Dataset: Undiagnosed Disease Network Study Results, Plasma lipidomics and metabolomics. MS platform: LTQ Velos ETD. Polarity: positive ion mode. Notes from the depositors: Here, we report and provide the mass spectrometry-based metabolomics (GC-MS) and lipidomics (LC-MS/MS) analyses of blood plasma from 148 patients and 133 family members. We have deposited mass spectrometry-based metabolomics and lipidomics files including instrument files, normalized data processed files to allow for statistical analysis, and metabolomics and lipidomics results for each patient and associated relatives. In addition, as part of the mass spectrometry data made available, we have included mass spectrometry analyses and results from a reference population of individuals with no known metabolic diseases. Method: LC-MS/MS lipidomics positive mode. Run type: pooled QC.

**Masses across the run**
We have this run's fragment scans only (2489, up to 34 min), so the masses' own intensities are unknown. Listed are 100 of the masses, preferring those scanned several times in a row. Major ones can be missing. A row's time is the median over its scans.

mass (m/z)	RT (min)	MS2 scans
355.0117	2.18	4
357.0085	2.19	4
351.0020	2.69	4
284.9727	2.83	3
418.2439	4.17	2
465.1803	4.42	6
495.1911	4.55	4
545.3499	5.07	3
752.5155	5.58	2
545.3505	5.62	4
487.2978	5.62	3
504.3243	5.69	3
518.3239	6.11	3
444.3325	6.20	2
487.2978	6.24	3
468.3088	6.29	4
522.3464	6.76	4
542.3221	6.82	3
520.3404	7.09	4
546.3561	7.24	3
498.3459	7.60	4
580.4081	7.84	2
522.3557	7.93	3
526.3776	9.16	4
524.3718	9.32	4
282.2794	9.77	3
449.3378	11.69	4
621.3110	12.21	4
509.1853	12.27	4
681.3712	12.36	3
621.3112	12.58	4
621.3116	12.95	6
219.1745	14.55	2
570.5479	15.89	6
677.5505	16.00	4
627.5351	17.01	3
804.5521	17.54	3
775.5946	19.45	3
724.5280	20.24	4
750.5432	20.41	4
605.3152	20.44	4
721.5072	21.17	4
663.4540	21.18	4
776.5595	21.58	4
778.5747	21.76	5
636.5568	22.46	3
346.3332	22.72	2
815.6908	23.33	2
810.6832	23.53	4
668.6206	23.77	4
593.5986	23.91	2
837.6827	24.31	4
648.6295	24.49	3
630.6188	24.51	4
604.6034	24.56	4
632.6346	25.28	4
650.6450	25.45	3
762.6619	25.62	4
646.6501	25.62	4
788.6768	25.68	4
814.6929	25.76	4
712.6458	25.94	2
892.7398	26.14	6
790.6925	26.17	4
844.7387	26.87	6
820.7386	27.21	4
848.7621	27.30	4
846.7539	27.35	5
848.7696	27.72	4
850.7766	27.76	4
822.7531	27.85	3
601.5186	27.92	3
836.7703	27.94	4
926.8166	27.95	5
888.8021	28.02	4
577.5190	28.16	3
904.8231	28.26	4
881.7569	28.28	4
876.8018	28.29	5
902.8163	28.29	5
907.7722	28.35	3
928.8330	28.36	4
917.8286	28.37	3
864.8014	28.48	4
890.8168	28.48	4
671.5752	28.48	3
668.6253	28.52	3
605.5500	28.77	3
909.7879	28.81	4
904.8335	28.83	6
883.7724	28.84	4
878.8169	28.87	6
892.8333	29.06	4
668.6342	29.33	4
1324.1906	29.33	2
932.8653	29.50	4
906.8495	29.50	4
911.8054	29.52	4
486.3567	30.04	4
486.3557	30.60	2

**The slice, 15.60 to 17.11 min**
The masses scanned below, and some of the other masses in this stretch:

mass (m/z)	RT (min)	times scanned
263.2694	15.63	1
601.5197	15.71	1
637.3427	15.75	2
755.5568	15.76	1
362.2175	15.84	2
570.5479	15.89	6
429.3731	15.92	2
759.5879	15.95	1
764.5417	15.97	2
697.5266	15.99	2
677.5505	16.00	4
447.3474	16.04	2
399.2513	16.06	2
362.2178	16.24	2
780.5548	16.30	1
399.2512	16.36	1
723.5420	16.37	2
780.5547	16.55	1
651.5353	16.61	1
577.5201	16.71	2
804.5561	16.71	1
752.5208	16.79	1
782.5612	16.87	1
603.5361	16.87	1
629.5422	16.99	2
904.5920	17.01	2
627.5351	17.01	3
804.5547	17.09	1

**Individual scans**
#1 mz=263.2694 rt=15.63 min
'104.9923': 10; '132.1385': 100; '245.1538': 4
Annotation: Ion formula probably C14H35N2O2+.
Peaks: 132.1385: C7H18NO+

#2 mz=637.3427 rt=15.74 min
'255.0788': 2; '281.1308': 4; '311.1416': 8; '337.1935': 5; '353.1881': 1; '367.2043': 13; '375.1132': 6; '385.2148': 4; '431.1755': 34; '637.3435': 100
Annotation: Candidate ion formulas, none certain: C34H55O7P2+, score 0.50. If right, neutral C34H54O7P2, [M+H]+. If C34H55O7P2+: fragments: 431.1755 C20H33O6P2+, 375.1132 C16H25O6P2+, 367.2043 C20H32O4P+, 353.1881 C19H30O4P+, 337.1935 C19H30O3P+, 311.1416 C16H24O4P+, 281.1308 C15H22O3P+, 255.0788 C12H16O4P+. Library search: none.

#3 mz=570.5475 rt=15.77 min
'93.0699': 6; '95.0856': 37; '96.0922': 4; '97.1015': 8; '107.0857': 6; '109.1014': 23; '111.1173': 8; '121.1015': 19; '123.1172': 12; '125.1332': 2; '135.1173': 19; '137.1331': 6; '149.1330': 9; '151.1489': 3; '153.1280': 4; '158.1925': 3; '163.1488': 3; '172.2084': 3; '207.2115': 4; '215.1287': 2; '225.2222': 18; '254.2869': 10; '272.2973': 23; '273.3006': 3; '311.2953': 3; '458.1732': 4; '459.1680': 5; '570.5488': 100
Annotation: By mass alone: 163.1488 C12H19+, 153.1280 C10H17O+, 151.1489 C11H19+, 149.1330 C11H17+, 137.1331 C10H17+, 135.1173 C10H15+, 125.1332 C9H17+, 123.1172 C9H15+, 121.1015 C9H13+, 111.1173 C8H15+, 109.1014 C8H13+, 107.0857 C8H11+, 97.1015 C7H13+, 95.0856 C7H11+, 93.0699 C7H9+. Formula: undetermined. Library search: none.

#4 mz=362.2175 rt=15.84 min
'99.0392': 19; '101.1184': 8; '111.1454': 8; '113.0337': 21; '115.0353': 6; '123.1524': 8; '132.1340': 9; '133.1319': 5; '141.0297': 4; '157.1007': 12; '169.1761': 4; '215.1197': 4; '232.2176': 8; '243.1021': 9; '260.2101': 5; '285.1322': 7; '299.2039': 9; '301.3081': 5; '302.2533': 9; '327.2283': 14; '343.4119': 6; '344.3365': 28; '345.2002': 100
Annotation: Ion formula C17H32NO7+; adduct and structure open. A better scan would help confirm this.

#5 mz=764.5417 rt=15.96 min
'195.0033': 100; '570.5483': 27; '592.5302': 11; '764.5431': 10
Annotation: Ion formula probably C40H79NO10P+. A better scan would help confirm this. Some main peaks are unassigned, so the spectrum may be mixed.

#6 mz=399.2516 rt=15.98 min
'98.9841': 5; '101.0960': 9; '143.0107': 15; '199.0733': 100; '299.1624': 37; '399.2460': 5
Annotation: Putatively Tri(butoxyethyl)phosphate (C18H39O7P, [M+H]+): CCCCOCCOP(=O)(OCCOCCCC)OCCOCCCC.
Peaks: 299.1624: C12H28O6P+ (piece *OP(=O)(OCCOCCCC)OCCOCCCC); 199.0733: C6H16O5P+; 143.0107: C2H8O5P+; 101.0960: C6H13O+ (piece *CCOCCCC); 98.9841: H4O4P+

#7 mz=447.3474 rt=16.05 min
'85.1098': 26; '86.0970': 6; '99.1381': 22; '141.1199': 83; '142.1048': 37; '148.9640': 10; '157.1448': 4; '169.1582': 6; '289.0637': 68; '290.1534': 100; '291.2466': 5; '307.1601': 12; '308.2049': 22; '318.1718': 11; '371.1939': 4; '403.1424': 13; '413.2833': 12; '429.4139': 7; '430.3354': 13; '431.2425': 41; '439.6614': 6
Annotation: Ion formula probably C28H47O4+. A better scan would help confirm this. Some main peaks are unassigned, so the spectrum may be mixed.

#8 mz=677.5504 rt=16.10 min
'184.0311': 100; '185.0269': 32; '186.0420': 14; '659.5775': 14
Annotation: A weak lead: SM 32:1;O2, C37H75N2O6P, [M+H]+. The selected precursor is its M+2 isotope peak.

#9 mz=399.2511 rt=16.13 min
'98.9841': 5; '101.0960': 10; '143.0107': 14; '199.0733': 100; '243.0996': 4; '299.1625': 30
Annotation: Neutral formula C18H39O7P ([M+H]+); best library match Tri(butoxyethyl)phosphate, SMILES CCCCOCCOP(=O)(OCCOCCCC)OCCOCCCC.
Peaks: 299.1625: C12H28O6P+ (piece *OP(=O)(OCCOCCCC)OCCOCCCC); 243.0996: C8H20O6P+; 199.0733: C6H16O5P+; 143.0107: C2H8O5P+; 101.0960: C6H13O+ (piece *CCOCCCC); 98.9841: H4O4P+

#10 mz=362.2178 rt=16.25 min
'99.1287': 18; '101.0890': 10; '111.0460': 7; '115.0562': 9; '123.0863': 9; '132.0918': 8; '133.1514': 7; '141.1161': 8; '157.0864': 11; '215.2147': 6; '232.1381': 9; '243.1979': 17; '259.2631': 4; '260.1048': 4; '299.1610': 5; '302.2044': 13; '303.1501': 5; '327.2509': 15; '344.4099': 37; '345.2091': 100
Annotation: Ion formula C17H32NO7+; adduct and structure open. A better scan would help confirm this.

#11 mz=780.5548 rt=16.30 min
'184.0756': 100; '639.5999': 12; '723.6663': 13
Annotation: C44H79NO8P+; most likely C44H78NO8P as [M+H]+. No structure assigned. Likely class: Glycerophospholipids.
Peaks: 184.0756: C12H10NO+

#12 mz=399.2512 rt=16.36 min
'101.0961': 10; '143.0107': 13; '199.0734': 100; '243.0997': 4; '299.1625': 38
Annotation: [M+H]+ of Tri(butoxyethyl)phosphate (C18H39O7P); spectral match. CCCCOCCOP(=O)(OCCOCCCC)OCCOCCCC.
Peaks: 299.1625: C12H28O6P+ (piece *OP(=O)(OCCOCCCC)OCCOCCCC); 243.0997: C8H20O6P+; 199.0734: C6H16O5P+; 143.0107: C2H8O5P+; 101.0961: C6H13O+ (piece *CCOCCCC)

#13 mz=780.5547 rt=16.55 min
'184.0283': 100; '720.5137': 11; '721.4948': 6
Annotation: Ion formula probably C44H79NO8P+.
Peaks: 184.0283: C8H9O3P+•

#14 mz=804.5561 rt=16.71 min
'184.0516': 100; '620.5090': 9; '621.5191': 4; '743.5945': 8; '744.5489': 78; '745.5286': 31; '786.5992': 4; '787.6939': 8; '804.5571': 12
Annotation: C46H79NO8P+; most likely C46H78NO8P as [M+H]+. No structure assigned. A better scan would help confirm this.
Peaks: 804.5571: C46H79NO8P+ precursor; 744.5489: C45H77O6P+•

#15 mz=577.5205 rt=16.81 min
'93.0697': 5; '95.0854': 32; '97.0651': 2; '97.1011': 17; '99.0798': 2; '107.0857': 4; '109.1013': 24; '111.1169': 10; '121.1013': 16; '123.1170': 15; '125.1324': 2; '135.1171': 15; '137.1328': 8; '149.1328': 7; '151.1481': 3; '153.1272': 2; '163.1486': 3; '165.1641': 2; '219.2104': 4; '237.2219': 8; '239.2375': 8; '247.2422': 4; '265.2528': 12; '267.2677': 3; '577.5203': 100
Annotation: Ion formula C37H69O4+; adduct and structure open.
Peaks: 577.5203: C37H69O4+ precursor; 267.2677: C18H35O+; 265.2528: C18H33O+; 247.2422: C18H31+; 239.2375: C16H31O+; 237.2219: C16H29O+; 219.2104: C16H27+; 165.1641: C12H21+; 163.1486: C12H19+; 153.1272: C10H17O+; 151.1481: C11H19+; 149.1328: C11H17+; 137.1328: C10H17+; 135.1171: C10H15+; 125.1324: C9H17+; 123.1170: C9H15+; 121.1013: C9H13+; 111.1169: C8H15+; 109.1013: C8H13+; 107.0857: C8H11+; 99.0798: C6H11O+; 97.1011: C7H13+; 97.0651: C6H9O+; 95.0854: C7H11+; 93.0697: C7H9+

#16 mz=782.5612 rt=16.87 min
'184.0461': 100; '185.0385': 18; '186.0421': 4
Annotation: Ion formula probably C44H79NO8P+. The selected precursor is its M+2 isotope peak.

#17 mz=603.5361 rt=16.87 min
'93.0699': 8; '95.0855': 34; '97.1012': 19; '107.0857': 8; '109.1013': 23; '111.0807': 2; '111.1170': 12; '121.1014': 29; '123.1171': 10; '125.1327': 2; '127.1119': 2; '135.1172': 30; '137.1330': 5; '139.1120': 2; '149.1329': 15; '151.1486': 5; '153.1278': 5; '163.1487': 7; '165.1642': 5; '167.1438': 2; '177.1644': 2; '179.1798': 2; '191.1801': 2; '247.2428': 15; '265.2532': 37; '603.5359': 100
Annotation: C39H71O4+; most likely C39H72O5 as [M+H-H2O]+. No structure assigned. Likely class: Glycerolipids.
Peaks: 603.5359: C39H71O4+ precursor; 265.2532: C18H33O+; 247.2428: C18H31+; 191.1801: C14H23+; 179.1798: C13H23+; 177.1644: C13H21+; 167.1438: C11H19O+; 165.1642: C12H21+; 163.1487: C12H19+; 153.1278: C10H17O+; 151.1486: C11H19+; 149.1329: C11H17+; 139.1120: C9H15O+; 137.1330: C10H17+; 135.1172: C10H15+; 127.1119: C8H15O+; 125.1327: C9H17+; 123.1171: C9H15+; 121.1014: C9H13+; 111.1170: C8H15+; 111.0807: C7H11O+; 109.1013: C8H13+; 107.0857: C8H11+; 97.1012: C7H13+; 95.0855: C7H11+; 93.0699: C7H9+

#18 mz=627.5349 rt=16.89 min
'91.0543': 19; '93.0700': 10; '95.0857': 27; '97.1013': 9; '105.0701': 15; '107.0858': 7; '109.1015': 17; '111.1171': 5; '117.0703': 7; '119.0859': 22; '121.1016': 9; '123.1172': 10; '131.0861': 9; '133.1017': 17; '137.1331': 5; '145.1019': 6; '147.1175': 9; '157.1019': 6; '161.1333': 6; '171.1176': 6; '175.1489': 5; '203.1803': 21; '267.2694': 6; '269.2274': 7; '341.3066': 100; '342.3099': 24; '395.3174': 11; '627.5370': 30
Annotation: Ion formula probably C41H71O4+.
Peaks: 627.5370: C41H71O4+ precursor; 395.3174: C24H43O4+; 341.3066: C21H41O3+; 269.2274: C20H29+; 267.2694: C18H35O+; 203.1803: C15H23+; 175.1489: C13H19+; 171.1176: C13H15+; 161.1333: C12H17+; 157.1019: C12H13+; 147.1175: C11H15+; 145.1019: C11H13+; 137.1331: C10H17+; 133.1017: C10H13+; 131.0861: C10H11+; 123.1172: C9H15+; 121.1016: C9H13+; 119.0859: C9H11+; 117.0703: C9H9+; 111.1171: C8H15+; 109.1015: C8H13+; 107.0858: C8H11+; 105.0701: C8H9+; 97.1013: C7H13+; 95.0857: C7H11+; 93.0700: C7H9+; 91.0543: C7H7+

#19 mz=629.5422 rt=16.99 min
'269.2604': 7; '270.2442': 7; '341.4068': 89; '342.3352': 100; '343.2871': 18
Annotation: Ion formula probably C41H71O4+. The selected precursor is its M+2 isotope peak.

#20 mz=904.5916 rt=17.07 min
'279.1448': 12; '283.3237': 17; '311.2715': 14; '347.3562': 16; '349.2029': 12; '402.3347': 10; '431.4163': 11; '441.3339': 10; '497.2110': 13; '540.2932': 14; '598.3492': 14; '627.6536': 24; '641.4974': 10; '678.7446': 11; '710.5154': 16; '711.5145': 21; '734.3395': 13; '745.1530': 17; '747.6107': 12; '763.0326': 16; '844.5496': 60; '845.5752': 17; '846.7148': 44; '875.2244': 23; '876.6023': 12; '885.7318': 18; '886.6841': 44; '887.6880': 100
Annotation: Ion formula probably C47H87NO13P+.

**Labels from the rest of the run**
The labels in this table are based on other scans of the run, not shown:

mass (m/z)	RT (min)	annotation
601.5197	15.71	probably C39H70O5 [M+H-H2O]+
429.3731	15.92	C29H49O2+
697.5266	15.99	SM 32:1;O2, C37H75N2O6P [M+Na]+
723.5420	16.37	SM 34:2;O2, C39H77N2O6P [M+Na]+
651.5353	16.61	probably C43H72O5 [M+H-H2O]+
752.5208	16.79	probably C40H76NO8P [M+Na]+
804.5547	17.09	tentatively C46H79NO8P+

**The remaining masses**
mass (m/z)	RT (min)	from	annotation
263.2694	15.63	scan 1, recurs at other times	tentatively C14H35N2O2+ (perhaps background, or a peak's tail)
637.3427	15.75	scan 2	not assigned
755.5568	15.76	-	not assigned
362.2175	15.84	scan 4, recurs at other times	probably C17H32NO7+ (perhaps background, or a peak's tail)
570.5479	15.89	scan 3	not assigned
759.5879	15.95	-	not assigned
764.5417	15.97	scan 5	tentatively C40H79NO10P+ (the spectrum may be mixed)
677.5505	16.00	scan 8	perhaps an isotope peak of C37H76N2O6P+
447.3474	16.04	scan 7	tentatively C28H47O4+ (the spectrum may be mixed)
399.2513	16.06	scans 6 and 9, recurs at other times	putatively Tri(butoxyethyl)phosphate, C18H39O7P [M+H]+, usually a lab contaminant (perhaps background, or a peak's tail)
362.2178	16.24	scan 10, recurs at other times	probably C17H32NO7+ (perhaps background, or a peak's tail)
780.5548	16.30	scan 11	probably C44H78NO8P [M+H]+
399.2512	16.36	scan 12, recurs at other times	putatively Tri(butoxyethyl)phosphate, C18H39O7P [M+H]+, usually a lab contaminant (perhaps background, or a peak's tail)
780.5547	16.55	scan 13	tentatively C44H79NO8P+
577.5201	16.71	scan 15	C37H69O4+
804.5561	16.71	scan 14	probably C46H78NO8P [M+H]+
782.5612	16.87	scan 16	perhaps an isotope peak of C44H79NO8P+
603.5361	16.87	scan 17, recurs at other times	probably C39H72O5 [M+H-H2O]+ (perhaps background, or a peak's tail)
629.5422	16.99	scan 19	perhaps an isotope peak of C41H71O4+
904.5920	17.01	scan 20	tentatively C47H87NO13P+
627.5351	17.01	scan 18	tentatively C41H71O4+